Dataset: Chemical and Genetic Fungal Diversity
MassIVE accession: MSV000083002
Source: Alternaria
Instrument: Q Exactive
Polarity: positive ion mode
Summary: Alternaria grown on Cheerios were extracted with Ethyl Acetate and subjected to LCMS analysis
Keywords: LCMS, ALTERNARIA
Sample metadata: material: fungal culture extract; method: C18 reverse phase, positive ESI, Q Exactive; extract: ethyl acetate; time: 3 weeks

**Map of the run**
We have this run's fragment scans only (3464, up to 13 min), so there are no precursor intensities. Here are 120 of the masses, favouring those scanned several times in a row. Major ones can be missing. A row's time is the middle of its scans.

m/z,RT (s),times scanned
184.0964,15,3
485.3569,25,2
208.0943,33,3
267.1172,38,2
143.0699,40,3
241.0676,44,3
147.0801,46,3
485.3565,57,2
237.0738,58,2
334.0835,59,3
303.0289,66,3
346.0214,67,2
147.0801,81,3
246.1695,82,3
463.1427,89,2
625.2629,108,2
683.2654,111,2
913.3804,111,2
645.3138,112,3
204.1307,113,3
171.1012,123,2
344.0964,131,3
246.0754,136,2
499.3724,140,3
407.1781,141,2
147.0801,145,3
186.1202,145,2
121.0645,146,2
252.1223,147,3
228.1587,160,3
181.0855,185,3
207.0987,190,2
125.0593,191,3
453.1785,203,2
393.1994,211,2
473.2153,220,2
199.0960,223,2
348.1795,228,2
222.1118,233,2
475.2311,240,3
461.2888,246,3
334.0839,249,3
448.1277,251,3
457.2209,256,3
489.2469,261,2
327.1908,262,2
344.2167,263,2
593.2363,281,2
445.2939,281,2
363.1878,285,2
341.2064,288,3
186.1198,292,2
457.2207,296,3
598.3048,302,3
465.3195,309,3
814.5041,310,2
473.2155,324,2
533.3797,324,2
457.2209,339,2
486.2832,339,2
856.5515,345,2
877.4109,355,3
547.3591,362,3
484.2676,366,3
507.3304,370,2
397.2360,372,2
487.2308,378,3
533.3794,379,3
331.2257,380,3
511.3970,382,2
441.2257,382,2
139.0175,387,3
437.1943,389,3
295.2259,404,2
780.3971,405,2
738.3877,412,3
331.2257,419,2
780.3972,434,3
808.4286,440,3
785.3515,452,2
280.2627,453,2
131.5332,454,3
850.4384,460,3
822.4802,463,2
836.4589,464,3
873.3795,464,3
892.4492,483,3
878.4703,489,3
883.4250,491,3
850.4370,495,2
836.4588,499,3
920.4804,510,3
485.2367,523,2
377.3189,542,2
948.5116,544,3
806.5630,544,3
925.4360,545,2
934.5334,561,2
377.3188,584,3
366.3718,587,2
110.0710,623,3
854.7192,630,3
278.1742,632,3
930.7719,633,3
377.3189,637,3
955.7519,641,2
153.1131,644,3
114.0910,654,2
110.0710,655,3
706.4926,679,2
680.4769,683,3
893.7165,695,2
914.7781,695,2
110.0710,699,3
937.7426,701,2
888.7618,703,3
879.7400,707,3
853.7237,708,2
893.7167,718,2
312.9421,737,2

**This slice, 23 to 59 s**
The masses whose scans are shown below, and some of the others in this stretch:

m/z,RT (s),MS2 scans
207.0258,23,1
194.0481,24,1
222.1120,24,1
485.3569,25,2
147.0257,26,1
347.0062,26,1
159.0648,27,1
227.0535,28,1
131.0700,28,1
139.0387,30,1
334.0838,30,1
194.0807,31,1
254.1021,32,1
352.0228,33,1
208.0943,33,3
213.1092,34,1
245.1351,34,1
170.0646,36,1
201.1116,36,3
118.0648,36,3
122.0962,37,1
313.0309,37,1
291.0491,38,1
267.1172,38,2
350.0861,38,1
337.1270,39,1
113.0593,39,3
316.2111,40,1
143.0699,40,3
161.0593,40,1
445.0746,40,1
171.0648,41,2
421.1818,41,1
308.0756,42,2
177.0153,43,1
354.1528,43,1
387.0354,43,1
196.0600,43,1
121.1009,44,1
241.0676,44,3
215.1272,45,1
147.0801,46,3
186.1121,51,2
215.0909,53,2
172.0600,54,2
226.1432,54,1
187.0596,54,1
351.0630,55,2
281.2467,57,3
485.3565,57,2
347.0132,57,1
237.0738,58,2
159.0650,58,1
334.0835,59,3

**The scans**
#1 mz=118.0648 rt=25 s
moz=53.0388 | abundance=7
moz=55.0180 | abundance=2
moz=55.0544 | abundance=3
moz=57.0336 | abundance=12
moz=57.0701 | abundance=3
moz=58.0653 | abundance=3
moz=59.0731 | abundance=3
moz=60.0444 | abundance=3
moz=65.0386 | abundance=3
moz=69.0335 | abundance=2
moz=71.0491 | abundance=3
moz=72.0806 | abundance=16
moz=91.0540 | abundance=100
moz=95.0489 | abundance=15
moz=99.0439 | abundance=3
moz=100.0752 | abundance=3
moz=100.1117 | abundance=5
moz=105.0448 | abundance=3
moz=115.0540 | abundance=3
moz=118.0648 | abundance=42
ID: Composition C8H8N+; not identified further.
Fragment ions: 118.0648 C8H8N+ (precursor) | 91.0540 C7H7+ loss of HCN | 53.0388 C4H5+ loss of C4H3N

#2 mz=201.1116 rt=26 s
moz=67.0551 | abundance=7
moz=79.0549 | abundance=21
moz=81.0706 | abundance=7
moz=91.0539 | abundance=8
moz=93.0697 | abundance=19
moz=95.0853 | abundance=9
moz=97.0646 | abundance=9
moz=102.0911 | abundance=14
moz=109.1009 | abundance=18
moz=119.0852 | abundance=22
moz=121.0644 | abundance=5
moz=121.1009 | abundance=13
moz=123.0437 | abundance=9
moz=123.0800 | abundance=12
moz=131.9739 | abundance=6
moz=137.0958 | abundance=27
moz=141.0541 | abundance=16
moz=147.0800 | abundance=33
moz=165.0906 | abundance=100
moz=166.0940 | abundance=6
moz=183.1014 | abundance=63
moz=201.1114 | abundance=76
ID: C10H17O4+; most likely C10H16O4 as [M+H]+. No structure assigned.
Fragment ions: 201.1114 C10H17O4+ (precursor) | 183.1014 C10H15O3+ loss of H2O | 165.0906 C10H13O2+ loss of 2 H2O | 147.0800 C10H11O+ loss of 3 H2O | 141.0541 C7H9O3+ loss of C3H8O | 137.0958 C9H13O+ loss of CH2O2 + H2O | 123.0800 C8H11O+ loss of C2H6O3 | 123.0437 C7H7O2+ | 121.1009 C9H13+ loss of CH4O4 | 121.0644 C8H9O+ | 119.0852 C9H11+ | 109.1009 C8H13+ loss of C2H4O4 | 97.0646 C6H9O+ | 95.0853 C7H11+ | 93.0697 C7H9+ | 91.0539 C7H7+ | 81.0706 C6H9+ | 79.0549 C6H7+

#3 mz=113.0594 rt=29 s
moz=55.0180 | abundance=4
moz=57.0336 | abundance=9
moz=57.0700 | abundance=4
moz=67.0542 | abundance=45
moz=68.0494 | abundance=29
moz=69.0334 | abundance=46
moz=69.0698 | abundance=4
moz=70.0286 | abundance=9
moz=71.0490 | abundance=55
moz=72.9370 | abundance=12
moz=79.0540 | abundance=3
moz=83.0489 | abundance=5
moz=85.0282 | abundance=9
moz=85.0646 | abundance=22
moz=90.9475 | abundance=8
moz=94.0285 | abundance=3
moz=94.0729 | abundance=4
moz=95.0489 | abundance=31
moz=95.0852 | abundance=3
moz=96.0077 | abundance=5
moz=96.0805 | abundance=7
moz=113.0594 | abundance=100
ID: Composition C6H9O2+; not identified further.
Fragment ions: 113.0594 C6H9O2+ (precursor) | 95.0489 C6H7O+ loss of H2O | 85.0646 C5H9O+ loss of CO | 85.0282 C4H5O2+ loss of C2H4 | 83.0489 C5H7O+ loss of CH2O | 71.0490 C4H7O+ loss of C2H2O | 69.0698 C5H9+ loss of CO2 | 69.0334 C4H5O+ loss of C2H4O | 67.0542 C5H7+ loss of CH2O2 | 57.0700 C4H9+ loss of C2O2 | 57.0336 C3H5O+ loss of C3H4O | 55.0180 C3H3O+ loss of C3H6O
Structure candidates for C6H10O3 [M+H-H2O]+, most likely first: 0.14 (Hydroxyethyl)methacrylate, C=C(C)C(=O)OCCO | 0.86 something else

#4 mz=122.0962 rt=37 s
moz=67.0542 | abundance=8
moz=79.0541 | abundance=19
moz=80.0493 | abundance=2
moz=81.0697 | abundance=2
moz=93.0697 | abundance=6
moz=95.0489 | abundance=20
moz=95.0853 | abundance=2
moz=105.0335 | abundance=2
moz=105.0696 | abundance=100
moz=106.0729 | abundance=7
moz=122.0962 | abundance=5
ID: Composition C8H12N+; not identified further.
Fragment ions: 122.0962 C8H12N+ (precursor) | 105.0696 C8H9+ loss of NH3 | 93.0697 C7H9+ loss of CH3N | 79.0541 C6H7+ loss of C2H5N | 67.0542 C5H7+ loss of C3H5N

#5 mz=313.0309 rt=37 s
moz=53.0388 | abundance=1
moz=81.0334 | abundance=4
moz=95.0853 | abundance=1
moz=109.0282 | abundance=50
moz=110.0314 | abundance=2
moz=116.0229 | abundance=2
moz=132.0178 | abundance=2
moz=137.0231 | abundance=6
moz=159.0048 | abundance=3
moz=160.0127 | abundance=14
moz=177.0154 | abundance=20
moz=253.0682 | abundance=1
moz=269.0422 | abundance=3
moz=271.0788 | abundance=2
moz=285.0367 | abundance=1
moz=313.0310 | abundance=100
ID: C14H10NaO7+; most likely C14H10O7 as [M+Na]+. No structure assigned.
Fragment ions: 313.0310 C14H10NaO7+ (precursor) | 269.0422 C13H10NaO5+ loss of CO2 | 177.0154 C7H6NaO4+ | 160.0127 C7H5NaO3+• | 159.0048 C7H4NaO3+ | 137.0231 C7H5O3+ | 109.0282 C6H5O2+ | 81.0334 C5H5O+

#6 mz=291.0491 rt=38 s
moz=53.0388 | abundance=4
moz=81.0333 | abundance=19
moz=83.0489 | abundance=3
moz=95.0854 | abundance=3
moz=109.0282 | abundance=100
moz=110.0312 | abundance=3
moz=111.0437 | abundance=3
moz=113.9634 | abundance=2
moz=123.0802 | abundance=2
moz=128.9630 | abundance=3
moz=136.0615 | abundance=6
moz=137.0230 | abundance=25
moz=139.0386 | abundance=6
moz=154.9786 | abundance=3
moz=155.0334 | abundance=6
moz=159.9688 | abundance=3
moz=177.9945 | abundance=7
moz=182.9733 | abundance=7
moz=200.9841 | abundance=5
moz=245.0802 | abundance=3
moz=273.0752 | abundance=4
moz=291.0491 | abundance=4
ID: Appears at about the same time as scan 5, and the two masses fit one molecule, C14H10O7, as [M+Na]+ there and [M+H]+ here. So this ion is probably C14H11O7+.
Fragment ions: 291.0491 C14H11O7+ (precursor) | 155.0334 C7H7O4+ | 139.0386 C7H7O3+ | 137.0230 C7H5O3+ | 109.0282 C6H5O2+ | 81.0333 C5H5O+ | 53.0388 C4H5+

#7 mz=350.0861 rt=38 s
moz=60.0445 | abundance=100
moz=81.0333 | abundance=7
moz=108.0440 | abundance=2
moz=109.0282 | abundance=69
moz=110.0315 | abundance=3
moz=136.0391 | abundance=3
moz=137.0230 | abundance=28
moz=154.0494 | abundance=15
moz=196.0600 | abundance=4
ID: Tentative composition C16H16NO8+.
Fragment ions: 154.0494 C7H8NO3+ | 137.0230 C7H5O3+ | 109.0282 C6H5O2+ | 81.0333 C5H5O+ | 60.0445 C2H6NO+

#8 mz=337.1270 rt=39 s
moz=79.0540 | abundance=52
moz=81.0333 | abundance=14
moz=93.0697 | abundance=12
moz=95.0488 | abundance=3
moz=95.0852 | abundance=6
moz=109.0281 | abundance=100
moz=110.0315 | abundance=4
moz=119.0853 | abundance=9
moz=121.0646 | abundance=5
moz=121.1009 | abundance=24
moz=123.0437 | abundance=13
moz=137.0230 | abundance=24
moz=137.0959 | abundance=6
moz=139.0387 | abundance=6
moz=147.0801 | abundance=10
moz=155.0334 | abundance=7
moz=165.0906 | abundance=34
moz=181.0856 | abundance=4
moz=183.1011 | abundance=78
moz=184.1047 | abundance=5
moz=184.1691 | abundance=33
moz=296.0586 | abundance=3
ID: Tentative composition C17H21O7+.
Fragment ions: 183.1011 C10H15O3+ | 165.0906 C10H13O2+ | 155.0334 C7H7O4+ | 147.0801 C10H11O+ | 139.0387 C7H7O3+ | 137.0959 C9H13O+ | 137.0230 C7H5O3+ | 123.0437 C7H7O2+ | 121.1009 C9H13+ | 121.0646 C8H9O+ | 119.0853 C9H11+ | 109.0281 C6H5O2+ | 95.0852 C7H11+ | 93.0697 C7H9+ | 81.0333 C5H5O+ | 79.0540 C6H7+

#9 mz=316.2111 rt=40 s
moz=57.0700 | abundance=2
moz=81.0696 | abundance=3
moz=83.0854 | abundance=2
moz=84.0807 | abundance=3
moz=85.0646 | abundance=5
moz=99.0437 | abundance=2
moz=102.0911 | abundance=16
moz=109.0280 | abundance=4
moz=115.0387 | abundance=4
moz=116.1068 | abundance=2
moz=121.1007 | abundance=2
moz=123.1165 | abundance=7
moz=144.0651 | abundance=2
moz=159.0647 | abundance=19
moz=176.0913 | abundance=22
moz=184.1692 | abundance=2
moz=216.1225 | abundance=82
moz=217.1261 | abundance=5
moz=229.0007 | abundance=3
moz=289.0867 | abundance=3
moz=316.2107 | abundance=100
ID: Tentatively COC(=O)CCC(=O)OCCN1C(C)(C)CC(O)CC1(C)C (C16H29NO5, [M+H]+).
Fragment ions: 316.2107 C16H30NO5+ (precursor) | 216.1225 C10H18NO4+ | 176.0913 C7H14NO4+ | 159.0647 C7H11O4+ | 123.1165 C9H15+ | 115.0387 C5H7O3+ | 109.0280 C6H5O2+ | 102.0911 C5H12NO+ | 85.0646 C5H9O+
Structure candidates for C16H29NO5 [M+H]+, most likely first: 0.64 COC(=O)CCC(=O)OCCN1C(C)(C)CC(O)CC1(C)C | 0.06 C=C(CC(=O)OC)OOCCN1C(C)(C)CC(O)CC1(C)C | 0.03 COC(=O)CCC(=O)OCCN1C(C)(C)CCC(O)C1(C)C | 0.27 something else

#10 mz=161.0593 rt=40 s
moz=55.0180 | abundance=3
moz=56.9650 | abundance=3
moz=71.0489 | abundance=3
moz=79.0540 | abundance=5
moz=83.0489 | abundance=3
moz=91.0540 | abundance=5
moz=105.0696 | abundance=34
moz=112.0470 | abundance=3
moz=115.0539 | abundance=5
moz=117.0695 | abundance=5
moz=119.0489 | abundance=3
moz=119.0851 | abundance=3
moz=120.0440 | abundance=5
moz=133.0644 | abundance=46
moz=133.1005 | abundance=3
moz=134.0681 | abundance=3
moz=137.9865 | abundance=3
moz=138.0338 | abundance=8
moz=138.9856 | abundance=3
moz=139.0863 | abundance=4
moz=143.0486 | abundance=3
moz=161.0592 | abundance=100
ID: Composition C10H9O2+; not identified further.
Fragment ions: 161.0592 C10H9O2+ (precursor) | 143.0486 C10H7O+ loss of H2O | 133.0644 C9H9O+ loss of CO | 119.0489 C8H7O+ loss of C2H2O | 117.0695 C9H9+ loss of CO2 | 115.0539 C9H7+ loss of CH2O2 | 105.0696 C8H9+ loss of C2O2 | 91.0540 C7H7+ loss of C3H2O2 | 79.0540 C6H7+ loss of C4H2O2 | 55.0180 C3H3O+

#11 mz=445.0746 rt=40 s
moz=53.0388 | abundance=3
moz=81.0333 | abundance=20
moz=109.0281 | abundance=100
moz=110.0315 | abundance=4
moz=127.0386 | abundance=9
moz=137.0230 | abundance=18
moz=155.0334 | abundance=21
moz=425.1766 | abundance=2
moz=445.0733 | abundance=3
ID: Candidate ion formulas, none certain: C21H17O11+ 0.88. If C21H17O11+: peaks explained: 155.0334 C7H7O4+, 137.0230 C7H5O3+, 127.0386 C6H7O3+, 109.0281 C6H5O2+, 81.0333 C5H5O+.

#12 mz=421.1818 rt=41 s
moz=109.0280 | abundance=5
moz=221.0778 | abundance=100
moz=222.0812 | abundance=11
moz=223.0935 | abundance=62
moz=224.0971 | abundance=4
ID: C20H30NaO8+; most likely C20H30O8 as [M+Na]+. No structure assigned. Class: Macrolides and analogues.
Fragment ions: 223.0935 C10H16NaO4+ | 221.0778 C10H14NaO4+ | 109.0280 C6H5O2+
Structure candidates for C20H30O8 [M+Na]+, most likely first: 0.17 CC(O)CC1CCC(=O)C=CC(=O)OC(CC(C)O)CCC(O)C=CC(=O)O1 (in silico) | 0.83 something else

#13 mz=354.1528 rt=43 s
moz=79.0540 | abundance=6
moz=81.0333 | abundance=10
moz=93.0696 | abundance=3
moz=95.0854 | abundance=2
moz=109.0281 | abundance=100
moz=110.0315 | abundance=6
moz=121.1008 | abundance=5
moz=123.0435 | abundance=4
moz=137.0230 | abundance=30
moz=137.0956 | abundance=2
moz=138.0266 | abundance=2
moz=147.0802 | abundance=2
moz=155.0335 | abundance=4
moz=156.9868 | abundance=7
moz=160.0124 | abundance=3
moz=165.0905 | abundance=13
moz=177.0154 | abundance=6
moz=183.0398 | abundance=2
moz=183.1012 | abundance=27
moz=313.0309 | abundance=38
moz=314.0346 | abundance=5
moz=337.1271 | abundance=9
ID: C17H24NO7+; most likely C17H20O7 as [M+NH4]+. No structure assigned.
Fragment ions: 337.1271 C17H21O7+ loss of NH3 | 183.1012 C10H15O3+ | 165.0905 C10H13O2+ | 137.0230 C7H5O3+ | 123.0435 C7H7O2+ | 121.1008 C9H13+ | 109.0281 C6H5O2+ | 81.0333 C5H5O+ | 79.0540 C6H7+

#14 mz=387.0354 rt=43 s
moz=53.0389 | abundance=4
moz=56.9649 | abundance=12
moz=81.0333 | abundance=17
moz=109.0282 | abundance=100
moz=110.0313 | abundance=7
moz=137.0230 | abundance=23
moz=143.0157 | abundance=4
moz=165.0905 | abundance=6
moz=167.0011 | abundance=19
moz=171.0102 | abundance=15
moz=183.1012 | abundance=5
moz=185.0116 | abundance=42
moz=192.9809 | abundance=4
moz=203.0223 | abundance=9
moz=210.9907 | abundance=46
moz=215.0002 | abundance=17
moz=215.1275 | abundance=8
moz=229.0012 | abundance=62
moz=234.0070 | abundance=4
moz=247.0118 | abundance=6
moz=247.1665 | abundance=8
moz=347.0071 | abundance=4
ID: Fragments with one fitting formula: 109.0282 C6H5O2+, 81.0333 C5H5O+.

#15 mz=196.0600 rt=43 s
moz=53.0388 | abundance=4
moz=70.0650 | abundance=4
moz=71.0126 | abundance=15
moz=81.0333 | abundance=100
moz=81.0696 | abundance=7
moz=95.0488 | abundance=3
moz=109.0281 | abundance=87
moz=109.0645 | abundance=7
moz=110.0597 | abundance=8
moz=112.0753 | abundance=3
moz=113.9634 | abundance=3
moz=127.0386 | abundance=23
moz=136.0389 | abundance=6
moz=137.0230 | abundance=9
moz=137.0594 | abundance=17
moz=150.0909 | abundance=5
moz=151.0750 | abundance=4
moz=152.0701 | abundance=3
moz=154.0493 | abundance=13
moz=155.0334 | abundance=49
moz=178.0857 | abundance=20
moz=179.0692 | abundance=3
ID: Composition C9H10NO4+; not identified further.
Fragment ions: 155.0334 C7H7O4+ loss of C2H3N | 154.0493 C7H8NO3+ loss of C2H2O | 137.0594 C8H9O2+ loss of CHNO2 | 137.0230 C7H5O3+ loss of C2H5NO | 136.0389 C7H6NO2+ loss of C2H4O2 | 127.0386 C6H7O3+ loss of C3H3NO | 110.0597 C6H8NO+ loss of C3H2O3 | 109.0645 C7H9O+ loss of C2HNO3 | 109.0281 C6H5O2+ loss of C3H5NO2 | 81.0696 C6H9+ | 81.0333 C5H5O+ | 71.0126 C3H3O2+ | 53.0388 C4H5+

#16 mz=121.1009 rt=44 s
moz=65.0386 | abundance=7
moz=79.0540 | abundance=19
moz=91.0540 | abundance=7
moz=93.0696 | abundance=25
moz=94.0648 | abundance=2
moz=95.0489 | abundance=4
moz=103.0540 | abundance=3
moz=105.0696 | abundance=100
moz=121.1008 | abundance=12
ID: Composition C9H13+; not identified further. Class: Benzene and substituted derivatives.
Fragment ions: 121.1008 C9H13+ (precursor) | 105.0696 C8H9+ loss of CH4 | 93.0696 C7H9+ loss of C2H4 | 91.0540 C7H7+ loss of C2H6 | 79.0540 C6H7+ loss of C3H6 | 65.0386 C5H5+ loss of C4H8

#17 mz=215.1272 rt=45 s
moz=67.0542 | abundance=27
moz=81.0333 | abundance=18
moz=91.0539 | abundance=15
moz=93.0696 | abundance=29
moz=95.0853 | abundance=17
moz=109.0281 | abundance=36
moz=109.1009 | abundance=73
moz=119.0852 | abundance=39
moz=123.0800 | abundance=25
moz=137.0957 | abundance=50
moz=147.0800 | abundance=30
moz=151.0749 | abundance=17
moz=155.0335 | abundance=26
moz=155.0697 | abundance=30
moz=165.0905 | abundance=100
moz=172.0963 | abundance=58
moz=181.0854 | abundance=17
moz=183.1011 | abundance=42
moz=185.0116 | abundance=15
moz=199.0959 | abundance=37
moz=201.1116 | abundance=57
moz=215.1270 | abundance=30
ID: C11H19O4+; most likely C11H18O4 as [M+H]+. No structure assigned.
Fragment ions: 215.1270 C11H19O4+ (precursor) | 201.1116 C10H17O4+ loss of CH2 | 199.0959 C10H15O4+ loss of CH4 | 183.1011 C10H15O3+ loss of CH4O | 181.0854 C10H13O3+ | 165.0905 C10H13O2+ | 155.0697 C8H11O3+ loss of C3H8O | 151.0749 C9H11O2+ | 147.0800 C10H11O+ | 137.0957 C9H13O+ loss of C2H6O3 | 123.0800 C8H11O+ loss of C3H8O3 | 119.0852 C9H11+ | 109.1009 C8H13+ | 109.0281 C6H5O2+ | 95.0853 C7H11+ | 93.0696 C7H9+ | 91.0539 C7H7+ | 81.0333 C5H5O+ | 67.0542 C5H7+

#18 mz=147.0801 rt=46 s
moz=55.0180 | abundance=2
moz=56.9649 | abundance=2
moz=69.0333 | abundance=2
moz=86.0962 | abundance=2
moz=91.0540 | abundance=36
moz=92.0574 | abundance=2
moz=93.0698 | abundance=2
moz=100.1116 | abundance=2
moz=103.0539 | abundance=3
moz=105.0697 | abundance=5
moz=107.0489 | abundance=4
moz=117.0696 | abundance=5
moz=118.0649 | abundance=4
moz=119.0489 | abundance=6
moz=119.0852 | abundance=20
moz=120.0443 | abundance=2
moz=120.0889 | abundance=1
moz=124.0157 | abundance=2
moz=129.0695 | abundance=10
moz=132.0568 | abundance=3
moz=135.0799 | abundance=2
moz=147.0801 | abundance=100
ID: Composition C10H11O+; not identified further.
Fragment ions: 147.0801 C10H11O+ (precursor) | 129.0695 C10H9+ loss of H2O | 119.0852 C9H11+ loss of CO | 119.0489 C8H7O+ loss of C2H4 | 117.0696 C9H9+ loss of CH2O | 107.0489 C7H7O+ loss of C3H4 | 105.0697 C8H9+ loss of C2H2O | 103.0539 C8H7+ loss of C2H4O | 93.0698 C7H9+ loss of C3H2O | 91.0540 C7H7+ loss of C3H4O | 69.0333 C4H5O+ loss of C6H6 | 55.0180 C3H3O+ loss of C7H8

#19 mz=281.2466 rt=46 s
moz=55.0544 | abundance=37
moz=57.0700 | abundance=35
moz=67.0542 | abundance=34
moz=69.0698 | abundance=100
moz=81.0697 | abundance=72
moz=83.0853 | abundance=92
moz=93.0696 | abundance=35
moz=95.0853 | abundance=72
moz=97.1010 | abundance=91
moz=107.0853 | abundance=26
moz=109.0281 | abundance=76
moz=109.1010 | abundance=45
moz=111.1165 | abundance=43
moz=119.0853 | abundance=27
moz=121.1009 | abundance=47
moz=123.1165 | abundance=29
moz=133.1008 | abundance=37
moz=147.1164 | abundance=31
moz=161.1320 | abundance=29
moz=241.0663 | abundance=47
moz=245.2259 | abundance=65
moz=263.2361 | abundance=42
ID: Composition C18H33O2+; not identified further. Class: Fatty Acyls.
Fragment ions: 263.2361 C18H31O+ loss of H2O | 245.2259 C18H29+ loss of 2 H2O | 147.1164 C11H15+ | 133.1008 C10H13+ | 123.1165 C9H15+ | 121.1009 C9H13+ | 119.0853 C9H11+ | 111.1165 C8H15+ | 109.1010 C8H13+ | 107.0853 C8H11+ | 97.1010 C7H13+ | 95.0853 C7H11+ | 93.0696 C7H9+ | 83.0853 C6H11+ | 81.0697 C6H9+ | 69.0698 C5H9+ | 67.0542 C5H7+ | 57.0700 C4H9+ | 55.0544 C4H7+

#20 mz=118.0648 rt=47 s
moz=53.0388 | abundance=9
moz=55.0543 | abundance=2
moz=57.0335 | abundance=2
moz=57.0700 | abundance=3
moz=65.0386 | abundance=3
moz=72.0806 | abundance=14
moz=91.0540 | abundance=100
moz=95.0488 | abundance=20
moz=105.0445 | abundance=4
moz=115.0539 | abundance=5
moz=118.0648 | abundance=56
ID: Composition C8H8N+; not identified further.
Fragment ions: 118.0648 C8H8N+ (precursor) | 91.0540 C7H7+ loss of HCN | 53.0388 C4H5+ loss of C4H3N

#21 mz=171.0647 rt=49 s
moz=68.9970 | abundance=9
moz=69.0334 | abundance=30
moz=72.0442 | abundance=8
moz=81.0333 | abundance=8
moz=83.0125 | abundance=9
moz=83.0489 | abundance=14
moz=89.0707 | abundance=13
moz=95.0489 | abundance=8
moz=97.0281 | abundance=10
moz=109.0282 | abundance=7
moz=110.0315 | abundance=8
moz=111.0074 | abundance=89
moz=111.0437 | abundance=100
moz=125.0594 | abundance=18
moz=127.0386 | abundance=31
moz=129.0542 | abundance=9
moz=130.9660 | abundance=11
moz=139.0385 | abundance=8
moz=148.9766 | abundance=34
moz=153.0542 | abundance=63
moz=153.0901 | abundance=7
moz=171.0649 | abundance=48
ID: C8H11O4+; most likely C8H10O4 as [M+H]+. No structure assigned.
Fragment ions: 171.0649 C8H11O4+ (precursor) | 153.0542 C8H9O3+ loss of H2O | 139.0385 C7H7O3+ loss of CH4O | 129.0542 C6H9O3+ loss of C2H2O | 127.0386 C6H7O3+ loss of C2H4O | 125.0594 C7H9O2+ loss of CH2O2 | 111.0437 C6H7O2+ loss of C2H4O2 | 111.0074 C5H3O3+ loss of C3H8O | 109.0282 C6H5O2+ loss of C2H6O2 | 97.0281 C5H5O2+ loss of C3H6O2 | 95.0489 C6H7O+ loss of C2H4O3 | 83.0489 C5H7O+ loss of C3H4O3 | 83.0125 C4H3O2+ loss of C4H8O2 | 81.0333 C5H5O+ loss of C3H6O3 | 69.0334 C4H5O+ | 68.9970 C3HO2+

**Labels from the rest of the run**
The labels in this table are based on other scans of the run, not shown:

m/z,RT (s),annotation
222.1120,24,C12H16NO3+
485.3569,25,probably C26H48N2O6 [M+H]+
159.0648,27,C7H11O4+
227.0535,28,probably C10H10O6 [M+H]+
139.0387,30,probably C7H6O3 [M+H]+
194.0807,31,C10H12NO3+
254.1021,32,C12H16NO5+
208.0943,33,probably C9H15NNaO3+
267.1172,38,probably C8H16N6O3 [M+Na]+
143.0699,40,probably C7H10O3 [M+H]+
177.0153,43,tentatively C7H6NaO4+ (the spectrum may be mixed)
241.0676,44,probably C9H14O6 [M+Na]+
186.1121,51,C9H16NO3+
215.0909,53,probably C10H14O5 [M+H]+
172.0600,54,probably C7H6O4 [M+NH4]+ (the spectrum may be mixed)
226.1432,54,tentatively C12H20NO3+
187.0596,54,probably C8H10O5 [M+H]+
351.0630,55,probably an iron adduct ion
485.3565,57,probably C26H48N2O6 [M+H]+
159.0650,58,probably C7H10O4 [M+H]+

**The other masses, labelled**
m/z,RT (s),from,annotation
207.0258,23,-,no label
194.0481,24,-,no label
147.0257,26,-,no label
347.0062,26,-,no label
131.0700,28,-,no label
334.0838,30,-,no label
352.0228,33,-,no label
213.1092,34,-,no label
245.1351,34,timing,probably [M+H]+ of the molecule that gives 267.1172 (C8H16N6O3)
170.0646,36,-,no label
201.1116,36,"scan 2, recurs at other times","probably C10H16O4 [M+H]+ (perhaps background, or a peak's tail)"
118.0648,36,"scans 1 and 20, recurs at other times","C8H8N+ (perhaps background, or a peak's tail)"
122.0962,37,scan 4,C8H12N+
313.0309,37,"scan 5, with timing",probably [M+Na]+ of the molecule that gives 291.0491 (C14H10O7)
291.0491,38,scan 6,probably C14H10O7 [M+H]+
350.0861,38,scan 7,tentatively C16H16NO8+
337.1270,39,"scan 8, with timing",probably [M+H]+ of the molecule that gives 354.1528 (C17H20O7)
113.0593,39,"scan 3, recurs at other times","C6H9O2+ (perhaps background, or a peak's tail)"
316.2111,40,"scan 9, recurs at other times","tentatively COC(=O)CCC(=O)OCCN1C(C)(C)CC(O)CC1(C)C, C16H29NO5 [M+H]+, usually a lab contaminant (perhaps background, or a peak's tail)"
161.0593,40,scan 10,C10H9O2+
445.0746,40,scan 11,no label
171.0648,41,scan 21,probably C8H10O4 [M+H]+
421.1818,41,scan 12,probably C20H30O8 [M+Na]+
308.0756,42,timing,probably [M+NH4]+ of the molecule that gives 291.0491 (C14H10O7)
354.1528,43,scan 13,probably C17H20O7 [M+NH4]+
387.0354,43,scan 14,no label
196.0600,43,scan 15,C9H10NO4+
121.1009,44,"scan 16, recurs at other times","C9H13+ (perhaps background, or a peak's tail)"
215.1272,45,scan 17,probably C11H18O4 [M+H]+
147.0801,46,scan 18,C10H11O+
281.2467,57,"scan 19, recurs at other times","C18H33O2+ (perhaps background, or a peak's tail)"
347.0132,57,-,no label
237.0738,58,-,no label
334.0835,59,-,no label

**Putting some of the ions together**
- At 38 s, 3 masses probably come from one molecule, C14H10O7: 291.0491 [M+H]+, 313.0309 [M+Na]+ and 308.0756 [M+NH4]+.
- At 38 s, 2 masses probably come from one molecule, C8H16N6O3: 267.1172 [M+Na]+ and 245.1351 [M+H]+.
- At 43 s, 2 masses probably come from one molecule, C17H20O7: 354.1528 [M+NH4]+ and 337.1270 [M+H]+.